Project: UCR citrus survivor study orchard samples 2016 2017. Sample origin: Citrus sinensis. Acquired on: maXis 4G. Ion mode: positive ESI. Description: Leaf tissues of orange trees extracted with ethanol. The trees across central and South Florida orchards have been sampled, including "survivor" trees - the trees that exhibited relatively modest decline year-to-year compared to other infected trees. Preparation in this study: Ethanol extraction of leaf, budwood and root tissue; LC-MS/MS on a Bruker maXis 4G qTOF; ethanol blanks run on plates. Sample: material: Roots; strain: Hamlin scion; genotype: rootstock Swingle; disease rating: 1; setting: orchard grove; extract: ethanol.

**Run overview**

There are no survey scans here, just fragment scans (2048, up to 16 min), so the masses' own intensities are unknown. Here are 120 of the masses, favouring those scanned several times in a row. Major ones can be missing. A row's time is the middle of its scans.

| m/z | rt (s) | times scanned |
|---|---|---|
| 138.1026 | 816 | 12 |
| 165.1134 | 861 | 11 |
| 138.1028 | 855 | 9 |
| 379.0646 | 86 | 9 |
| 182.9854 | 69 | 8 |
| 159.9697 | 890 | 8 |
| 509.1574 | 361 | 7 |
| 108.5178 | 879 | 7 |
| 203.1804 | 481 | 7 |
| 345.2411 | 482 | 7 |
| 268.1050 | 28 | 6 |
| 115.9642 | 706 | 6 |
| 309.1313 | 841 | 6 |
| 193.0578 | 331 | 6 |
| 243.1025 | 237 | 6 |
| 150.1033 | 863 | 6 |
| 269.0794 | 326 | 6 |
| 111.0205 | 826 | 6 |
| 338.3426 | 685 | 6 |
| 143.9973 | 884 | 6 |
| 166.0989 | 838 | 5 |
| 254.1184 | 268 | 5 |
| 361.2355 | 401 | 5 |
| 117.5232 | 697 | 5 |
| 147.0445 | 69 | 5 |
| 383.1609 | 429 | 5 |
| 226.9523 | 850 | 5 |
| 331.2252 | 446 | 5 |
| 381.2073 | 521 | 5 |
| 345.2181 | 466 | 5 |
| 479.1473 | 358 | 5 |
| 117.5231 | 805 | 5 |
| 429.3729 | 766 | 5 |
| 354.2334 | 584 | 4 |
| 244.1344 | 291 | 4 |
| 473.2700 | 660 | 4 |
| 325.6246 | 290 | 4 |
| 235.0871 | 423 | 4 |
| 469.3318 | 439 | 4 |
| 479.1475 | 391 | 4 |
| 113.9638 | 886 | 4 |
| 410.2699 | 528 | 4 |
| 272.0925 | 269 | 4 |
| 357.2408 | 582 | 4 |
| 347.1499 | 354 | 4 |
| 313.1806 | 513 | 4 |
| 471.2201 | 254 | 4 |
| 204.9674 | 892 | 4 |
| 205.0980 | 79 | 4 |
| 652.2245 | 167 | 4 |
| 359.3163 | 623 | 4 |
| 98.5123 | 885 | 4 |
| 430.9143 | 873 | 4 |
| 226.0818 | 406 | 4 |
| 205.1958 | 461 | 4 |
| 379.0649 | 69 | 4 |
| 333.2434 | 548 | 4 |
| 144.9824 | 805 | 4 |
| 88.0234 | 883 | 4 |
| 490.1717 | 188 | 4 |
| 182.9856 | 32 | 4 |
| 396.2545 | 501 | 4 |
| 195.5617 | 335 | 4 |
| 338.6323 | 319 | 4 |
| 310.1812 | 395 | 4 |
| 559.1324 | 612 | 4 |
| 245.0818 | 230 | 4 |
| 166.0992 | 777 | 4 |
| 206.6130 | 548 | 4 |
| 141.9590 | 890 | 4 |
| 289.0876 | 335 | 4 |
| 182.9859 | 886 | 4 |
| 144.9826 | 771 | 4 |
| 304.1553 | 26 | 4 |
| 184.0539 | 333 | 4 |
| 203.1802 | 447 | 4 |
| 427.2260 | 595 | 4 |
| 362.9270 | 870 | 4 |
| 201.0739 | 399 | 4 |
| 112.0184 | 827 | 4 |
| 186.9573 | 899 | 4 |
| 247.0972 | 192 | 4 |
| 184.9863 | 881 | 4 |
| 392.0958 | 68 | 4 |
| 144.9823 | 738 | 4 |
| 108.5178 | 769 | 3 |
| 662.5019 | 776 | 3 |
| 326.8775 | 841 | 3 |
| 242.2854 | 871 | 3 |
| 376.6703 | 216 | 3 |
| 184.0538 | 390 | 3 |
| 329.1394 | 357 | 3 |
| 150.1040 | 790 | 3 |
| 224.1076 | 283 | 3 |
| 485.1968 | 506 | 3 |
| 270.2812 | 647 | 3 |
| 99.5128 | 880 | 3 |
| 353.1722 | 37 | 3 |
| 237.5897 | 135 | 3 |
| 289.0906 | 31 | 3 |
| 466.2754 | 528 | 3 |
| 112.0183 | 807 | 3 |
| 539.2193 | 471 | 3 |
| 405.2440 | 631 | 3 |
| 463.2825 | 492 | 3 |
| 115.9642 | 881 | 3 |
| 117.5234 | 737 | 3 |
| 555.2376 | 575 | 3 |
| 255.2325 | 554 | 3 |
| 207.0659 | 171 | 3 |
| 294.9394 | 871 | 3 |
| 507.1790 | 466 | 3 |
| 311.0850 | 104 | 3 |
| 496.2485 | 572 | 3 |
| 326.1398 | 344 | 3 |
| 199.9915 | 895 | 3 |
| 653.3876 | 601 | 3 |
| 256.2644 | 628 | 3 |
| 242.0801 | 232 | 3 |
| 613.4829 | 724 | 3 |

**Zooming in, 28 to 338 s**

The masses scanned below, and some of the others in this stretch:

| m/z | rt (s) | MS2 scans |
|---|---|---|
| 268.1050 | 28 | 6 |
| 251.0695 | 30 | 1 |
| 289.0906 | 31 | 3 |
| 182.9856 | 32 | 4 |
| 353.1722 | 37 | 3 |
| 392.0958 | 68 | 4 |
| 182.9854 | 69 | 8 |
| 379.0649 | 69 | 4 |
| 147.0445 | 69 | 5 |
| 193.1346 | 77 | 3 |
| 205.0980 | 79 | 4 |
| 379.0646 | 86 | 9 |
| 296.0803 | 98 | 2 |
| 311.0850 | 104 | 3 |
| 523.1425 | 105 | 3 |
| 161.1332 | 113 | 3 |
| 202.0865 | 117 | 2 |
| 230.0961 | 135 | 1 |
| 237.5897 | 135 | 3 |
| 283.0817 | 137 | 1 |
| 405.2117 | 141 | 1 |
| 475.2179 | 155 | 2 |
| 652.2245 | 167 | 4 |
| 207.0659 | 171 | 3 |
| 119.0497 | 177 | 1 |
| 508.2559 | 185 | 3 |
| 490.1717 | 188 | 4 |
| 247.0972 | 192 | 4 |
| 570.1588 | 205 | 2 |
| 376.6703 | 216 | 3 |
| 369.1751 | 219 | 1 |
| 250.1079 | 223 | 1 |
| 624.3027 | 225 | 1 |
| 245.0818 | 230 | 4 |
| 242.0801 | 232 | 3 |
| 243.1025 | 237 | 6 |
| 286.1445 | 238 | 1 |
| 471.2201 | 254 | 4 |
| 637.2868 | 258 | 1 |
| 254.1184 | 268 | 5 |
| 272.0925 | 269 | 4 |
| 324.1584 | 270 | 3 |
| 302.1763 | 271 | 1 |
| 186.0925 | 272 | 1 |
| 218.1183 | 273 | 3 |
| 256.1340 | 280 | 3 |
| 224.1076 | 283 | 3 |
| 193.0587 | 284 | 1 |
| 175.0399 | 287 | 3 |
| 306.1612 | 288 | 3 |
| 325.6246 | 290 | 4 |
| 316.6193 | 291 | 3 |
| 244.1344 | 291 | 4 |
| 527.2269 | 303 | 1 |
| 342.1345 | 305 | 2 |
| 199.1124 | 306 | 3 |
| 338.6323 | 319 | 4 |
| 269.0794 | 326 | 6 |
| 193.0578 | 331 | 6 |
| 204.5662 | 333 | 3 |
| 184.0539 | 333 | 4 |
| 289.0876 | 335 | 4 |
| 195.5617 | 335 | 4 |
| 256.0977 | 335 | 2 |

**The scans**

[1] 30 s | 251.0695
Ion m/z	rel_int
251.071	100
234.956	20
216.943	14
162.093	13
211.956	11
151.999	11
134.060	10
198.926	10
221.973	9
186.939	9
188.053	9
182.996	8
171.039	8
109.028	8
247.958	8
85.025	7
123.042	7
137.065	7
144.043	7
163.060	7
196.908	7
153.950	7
Best ion formula, uncertain: C14H12NaO3+. Another ion of the same compound would help confirm this.

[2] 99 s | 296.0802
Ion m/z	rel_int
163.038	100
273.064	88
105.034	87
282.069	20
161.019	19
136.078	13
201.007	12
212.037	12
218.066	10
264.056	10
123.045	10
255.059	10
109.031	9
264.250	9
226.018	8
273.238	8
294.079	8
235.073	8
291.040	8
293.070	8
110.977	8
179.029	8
Losses from the precursor: CH4O to 264.056. No confident formula. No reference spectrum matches.

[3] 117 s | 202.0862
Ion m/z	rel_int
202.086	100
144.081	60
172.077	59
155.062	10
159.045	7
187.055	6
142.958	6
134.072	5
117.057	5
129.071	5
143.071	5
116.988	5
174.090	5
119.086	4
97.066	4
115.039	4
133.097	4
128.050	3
Composition C12H12NO2+; not identified further. (p = 0.99).
Peaks:
202.086 = C12H12NO2+ precursor
172.077 = C11H10NO+
159.045 = C10H7O2+
144.081 = C10H10N+
129.071 = C10H9+
128.050 = C9H6N+
119.086 = C9H11+
97.066 = C6H9O+

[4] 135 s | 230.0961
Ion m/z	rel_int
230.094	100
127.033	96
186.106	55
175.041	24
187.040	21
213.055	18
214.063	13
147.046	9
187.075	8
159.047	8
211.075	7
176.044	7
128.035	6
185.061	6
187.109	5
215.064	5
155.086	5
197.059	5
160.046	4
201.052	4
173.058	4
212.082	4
Composition C9H16N3O2S+; not identified further. (p = 1.00). Class: Carboxylic acids and derivatives.
Peaks:
230.094 = C9H16N3O2S+ precursor
186.106 = C8H16N3S+
127.033 = C5H7N2S+

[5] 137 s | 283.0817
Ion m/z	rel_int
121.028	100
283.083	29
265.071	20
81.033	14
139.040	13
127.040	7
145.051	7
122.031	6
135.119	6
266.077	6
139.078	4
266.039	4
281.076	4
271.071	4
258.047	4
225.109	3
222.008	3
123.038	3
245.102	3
Composition C13H15O7+; not identified further. (p = 1.00).
Peaks:
283.083 = C13H15O7+ precursor
265.071 = C13H13O6+
145.051 = C6H9O4+
139.040 = C7H7O3+
127.040 = C6H7O3+
121.028 = C7H5O2+
81.033 = C5H5O+

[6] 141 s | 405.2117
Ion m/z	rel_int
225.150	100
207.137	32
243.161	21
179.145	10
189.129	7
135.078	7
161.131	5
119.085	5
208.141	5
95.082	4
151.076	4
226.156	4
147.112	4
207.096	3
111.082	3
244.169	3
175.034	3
Ion C19H33O9+, likely [M+H]+ of C19H32O9; structure open. (p = 0.93).
Peaks:
243.161 = C13H23O4+
225.150 = C13H21O3+
207.137 = C13H19O2+
189.129 = C13H17O+
179.145 = C12H19O+
119.085 = C9H11+

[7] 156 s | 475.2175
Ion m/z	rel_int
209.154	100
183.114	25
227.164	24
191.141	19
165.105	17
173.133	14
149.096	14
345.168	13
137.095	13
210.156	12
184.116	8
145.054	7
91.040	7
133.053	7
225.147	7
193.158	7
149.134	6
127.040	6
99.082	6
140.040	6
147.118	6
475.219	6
Composition C22H35O11+; not identified further. (p = 0.91).
Peaks:
475.219 = C22H35O11+ precursor
345.168 = C20H25O5+
227.164 = C13H23O3+
209.154 = C13H21O2+
193.158 = C13H21O+
173.133 = C13H17+
149.096 = C10H13O+
147.118 = C11H15+
137.095 = C9H13O+
127.040 = C6H7O3+
99.082 = C6H11O+
91.040 = C3H7O3+

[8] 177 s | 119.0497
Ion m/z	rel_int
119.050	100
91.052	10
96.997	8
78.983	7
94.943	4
Best ion formula, uncertain: C8H7O+.

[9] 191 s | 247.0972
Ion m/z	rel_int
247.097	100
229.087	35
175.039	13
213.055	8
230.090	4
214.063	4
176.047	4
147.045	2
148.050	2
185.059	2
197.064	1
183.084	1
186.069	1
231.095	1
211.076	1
Composition C14H15O4+; not identified further. (p = 1.00). Class: Coumarins and derivatives.
Peaks:
247.097 = C14H15O4+ precursor
229.087 = C14H13O3+
213.055 = C13H9O3+
185.059 = C12H9O2+
175.039 = C10H7O3+
147.045 = C9H7O2+

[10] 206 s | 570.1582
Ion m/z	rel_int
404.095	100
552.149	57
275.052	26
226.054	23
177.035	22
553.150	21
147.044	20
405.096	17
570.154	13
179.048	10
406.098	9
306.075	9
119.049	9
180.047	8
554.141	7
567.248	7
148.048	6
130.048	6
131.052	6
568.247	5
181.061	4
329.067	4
Level 4: C25H24FN7O6S | [M+H]+.
Peaks:
570.154 = C25H25FN7O6S+ precursor
552.149 = C25H23FN7O5S+
181.061 = C8H9N2O3+
131.052 = C6H11OS+

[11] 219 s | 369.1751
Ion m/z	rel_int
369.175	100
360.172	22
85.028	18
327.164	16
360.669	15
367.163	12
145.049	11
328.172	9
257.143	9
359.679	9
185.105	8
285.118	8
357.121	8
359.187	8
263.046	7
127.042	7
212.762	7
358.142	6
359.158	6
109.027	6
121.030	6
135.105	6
Losses from the precursor: C2H2O to 327.164. No confident formula. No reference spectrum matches.

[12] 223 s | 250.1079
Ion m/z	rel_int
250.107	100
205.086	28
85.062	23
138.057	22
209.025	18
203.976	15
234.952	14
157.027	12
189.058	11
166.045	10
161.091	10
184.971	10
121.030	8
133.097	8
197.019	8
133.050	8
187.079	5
Losses from the precursor: CH3NO to 205.086. No confident formula. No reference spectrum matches.

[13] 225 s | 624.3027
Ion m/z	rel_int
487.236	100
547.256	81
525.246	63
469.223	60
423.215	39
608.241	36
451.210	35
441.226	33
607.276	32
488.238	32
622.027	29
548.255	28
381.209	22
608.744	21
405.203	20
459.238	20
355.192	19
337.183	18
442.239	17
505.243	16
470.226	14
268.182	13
Composition C31H46NO12+; not identified further. (p = 0.99).
Peaks:
607.276 = C31H43O12+
548.255 = C28H38NO10+
547.256 = C29H39O10+
525.246 = C30H37O8+
505.243 = C27H37O9+
459.238 = C26H35O7+
442.239 = C29H32NO3+
441.226 = C26H33O6+
355.192 = C22H27O4+

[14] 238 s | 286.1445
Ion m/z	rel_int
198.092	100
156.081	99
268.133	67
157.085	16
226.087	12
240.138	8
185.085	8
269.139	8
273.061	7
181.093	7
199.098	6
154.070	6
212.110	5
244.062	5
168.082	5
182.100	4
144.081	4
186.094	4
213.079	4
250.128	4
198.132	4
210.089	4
Composition C17H20NO3+; not identified further. (p = 1.00).
Peaks:
268.133 = C17H18NO2+
240.138 = C16H18NO+
226.087 = C14H12NO2+
198.092 = C13H12NO+
168.082 = C12H10N+
156.081 = C11H10N+
144.081 = C10H10N+

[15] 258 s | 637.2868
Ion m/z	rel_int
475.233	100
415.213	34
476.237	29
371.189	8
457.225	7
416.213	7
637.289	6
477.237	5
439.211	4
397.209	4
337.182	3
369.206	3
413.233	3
Ion C32H45O13+, likely [M+H]+ of C32H44O13; structure open. (p = 0.92).
Peaks:
637.289 = C32H45O13+ precursor
475.233 = C26H35O8+
457.225 = C26H33O7+
415.213 = C24H31O6+

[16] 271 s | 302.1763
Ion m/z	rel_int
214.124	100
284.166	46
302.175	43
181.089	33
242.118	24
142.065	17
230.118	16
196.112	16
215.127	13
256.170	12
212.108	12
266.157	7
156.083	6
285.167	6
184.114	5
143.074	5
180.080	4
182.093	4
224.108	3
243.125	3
Ion C18H24NO3+, likely [M+H]+ of C18H23NO3; structure open. (p = 0.95). Class: Indoles and derivatives.
Peaks:
302.175 = C18H24NO3+ precursor
284.166 = C18H22NO2+
266.157 = C18H20NO+
256.170 = C17H22NO+
242.118 = C15H16NO2+
230.118 = C14H16NO2+
214.124 = C14H16NO+
212.108 = C14H14NO+
196.112 = C14H14N+
184.114 = C13H14N+
142.065 = C10H8N+

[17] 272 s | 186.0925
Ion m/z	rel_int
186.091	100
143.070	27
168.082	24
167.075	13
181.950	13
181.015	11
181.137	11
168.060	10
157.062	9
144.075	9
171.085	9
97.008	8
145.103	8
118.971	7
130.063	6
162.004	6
Best ion formula, uncertain: C12H12NO+. Possibly formed in the source.

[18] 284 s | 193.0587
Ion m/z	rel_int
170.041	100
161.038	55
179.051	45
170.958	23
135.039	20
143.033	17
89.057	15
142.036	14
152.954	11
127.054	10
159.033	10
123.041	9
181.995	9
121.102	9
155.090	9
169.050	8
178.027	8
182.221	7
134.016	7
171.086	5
No confident formula. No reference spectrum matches.

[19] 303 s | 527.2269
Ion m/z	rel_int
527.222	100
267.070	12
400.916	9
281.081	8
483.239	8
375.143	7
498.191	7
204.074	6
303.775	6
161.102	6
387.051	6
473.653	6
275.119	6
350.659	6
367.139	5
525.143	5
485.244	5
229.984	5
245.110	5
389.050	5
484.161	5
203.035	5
Best ion formula, uncertain: C27H36NaO9+. Another ion of the same compound would help confirm this.

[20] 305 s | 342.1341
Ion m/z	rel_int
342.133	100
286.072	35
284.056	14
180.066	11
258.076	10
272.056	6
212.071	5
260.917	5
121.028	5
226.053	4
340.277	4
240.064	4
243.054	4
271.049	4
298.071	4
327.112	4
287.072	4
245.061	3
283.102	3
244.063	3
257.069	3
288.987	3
Ion C19H20NO5+, likely [M+H]+ of C19H19NO5; structure open. (p = 0.91). Class: Quinolines and derivatives.
Peaks:
342.133 = C19H20NO5+ precursor
298.071 = C16H12NO5+
286.072 = C15H12NO5+
284.056 = C15H10NO5+
272.056 = C14H10NO5+
258.076 = C14H12NO4+
245.061 = C17H9O2+
244.063 = C13H10NO4+
240.064 = C14H10NO3+
212.071 = C13H10NO2+
180.066 = C9H10NO3+
121.028 = C7H5O2+

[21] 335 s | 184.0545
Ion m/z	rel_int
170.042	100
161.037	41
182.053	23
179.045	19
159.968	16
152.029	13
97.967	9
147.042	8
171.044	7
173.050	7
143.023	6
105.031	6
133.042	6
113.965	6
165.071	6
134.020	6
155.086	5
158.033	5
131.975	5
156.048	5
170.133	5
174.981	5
Losses from the precursor: CH4O to 152.029. No confident formula. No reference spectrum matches.

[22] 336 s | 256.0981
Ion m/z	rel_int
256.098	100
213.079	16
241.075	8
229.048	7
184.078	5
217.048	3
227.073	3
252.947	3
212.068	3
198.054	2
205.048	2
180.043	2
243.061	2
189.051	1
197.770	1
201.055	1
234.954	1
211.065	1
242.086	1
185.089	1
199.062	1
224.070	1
Ion C15H14NO3+, likely [M+H]+ of C15H13NO3; structure open. (p = 0.88).
Chance of each structure for C15H13NO3 [M+H]+:
1-hydroxy-3-methoxy-10-methylacridin-9-one, COc1cc(O)c2c(=O)c3ccccc3n(C)c2c1, p=17%
not listed, p=83%
Peaks:
256.098 = C15H14NO3+ precursor
227.073 = C14H11O3+
224.070 = C14H10NO2+
201.055 = C12H9O3+
198.054 = C12H8NO2+

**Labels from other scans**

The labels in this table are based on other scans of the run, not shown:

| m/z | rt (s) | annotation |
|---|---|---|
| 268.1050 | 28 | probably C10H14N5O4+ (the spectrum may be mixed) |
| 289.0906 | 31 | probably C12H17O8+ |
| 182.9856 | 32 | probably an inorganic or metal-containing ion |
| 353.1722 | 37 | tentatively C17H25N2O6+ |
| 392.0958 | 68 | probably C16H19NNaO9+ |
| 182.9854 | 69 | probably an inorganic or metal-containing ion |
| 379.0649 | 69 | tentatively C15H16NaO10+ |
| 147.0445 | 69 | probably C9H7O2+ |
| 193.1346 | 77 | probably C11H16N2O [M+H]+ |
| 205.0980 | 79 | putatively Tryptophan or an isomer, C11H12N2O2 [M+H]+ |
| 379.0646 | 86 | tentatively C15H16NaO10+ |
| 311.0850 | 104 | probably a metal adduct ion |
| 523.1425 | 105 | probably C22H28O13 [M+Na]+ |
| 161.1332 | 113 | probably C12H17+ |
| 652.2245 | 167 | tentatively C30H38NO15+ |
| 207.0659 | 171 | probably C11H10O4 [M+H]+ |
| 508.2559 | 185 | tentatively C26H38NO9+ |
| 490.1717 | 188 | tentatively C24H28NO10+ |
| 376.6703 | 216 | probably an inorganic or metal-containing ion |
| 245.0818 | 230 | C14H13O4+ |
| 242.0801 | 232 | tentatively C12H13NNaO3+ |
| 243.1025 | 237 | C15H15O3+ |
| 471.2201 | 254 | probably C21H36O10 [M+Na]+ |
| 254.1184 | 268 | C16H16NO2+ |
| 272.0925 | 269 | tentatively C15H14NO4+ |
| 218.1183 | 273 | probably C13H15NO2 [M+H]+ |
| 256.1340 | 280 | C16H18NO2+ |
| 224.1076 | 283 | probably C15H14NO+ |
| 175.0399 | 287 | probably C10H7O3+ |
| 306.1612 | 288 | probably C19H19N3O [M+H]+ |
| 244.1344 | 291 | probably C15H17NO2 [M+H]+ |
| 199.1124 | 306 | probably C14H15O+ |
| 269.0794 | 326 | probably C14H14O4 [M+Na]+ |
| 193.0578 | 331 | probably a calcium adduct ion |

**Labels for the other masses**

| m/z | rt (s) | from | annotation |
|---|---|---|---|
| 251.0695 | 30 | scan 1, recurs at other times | tentatively C14H12NaO3+ (perhaps background, or a peak's tail) |
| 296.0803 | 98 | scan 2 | unknown |
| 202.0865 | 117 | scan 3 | C12H12NO2+ |
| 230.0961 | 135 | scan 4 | C9H16N3O2S+ |
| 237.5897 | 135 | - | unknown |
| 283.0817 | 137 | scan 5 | C13H15O7+ |
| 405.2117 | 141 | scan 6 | probably C19H32O9 [M+H]+ |
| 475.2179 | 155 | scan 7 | C22H35O11+ |
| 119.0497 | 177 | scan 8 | tentatively C8H7O+ |
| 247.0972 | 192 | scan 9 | C14H15O4+ |
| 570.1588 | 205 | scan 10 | probably C25H24FN7O6S [M+H]+ |
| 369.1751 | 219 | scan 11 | unknown |
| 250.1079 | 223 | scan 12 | unknown |
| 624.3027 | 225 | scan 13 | C31H46NO12+ |
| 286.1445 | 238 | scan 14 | C17H20NO3+ |
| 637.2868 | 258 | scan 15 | probably C32H44O13 [M+H]+ |
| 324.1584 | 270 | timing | probably [M+Na]+ of the molecule that gives 302.1763 (C18H23NO3) |
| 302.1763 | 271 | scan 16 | probably C18H23NO3 [M+H]+ |
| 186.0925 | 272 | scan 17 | tentatively C12H12NO+ |
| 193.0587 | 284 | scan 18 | unknown |
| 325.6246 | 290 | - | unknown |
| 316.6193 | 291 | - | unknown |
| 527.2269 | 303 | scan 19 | tentatively C27H36NaO9+ |
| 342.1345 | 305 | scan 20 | probably C19H19NO5 [M+H]+ |
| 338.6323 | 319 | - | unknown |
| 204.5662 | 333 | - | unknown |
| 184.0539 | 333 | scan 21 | unknown |
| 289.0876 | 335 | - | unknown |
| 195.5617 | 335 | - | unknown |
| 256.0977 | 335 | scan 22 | probably C15H13NO3 [M+H]+ |

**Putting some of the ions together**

- At 271 s, 2 masses probably come from one molecule, C18H23NO3: 302.1763 [M+H]+ and 324.1584 [M+Na]+.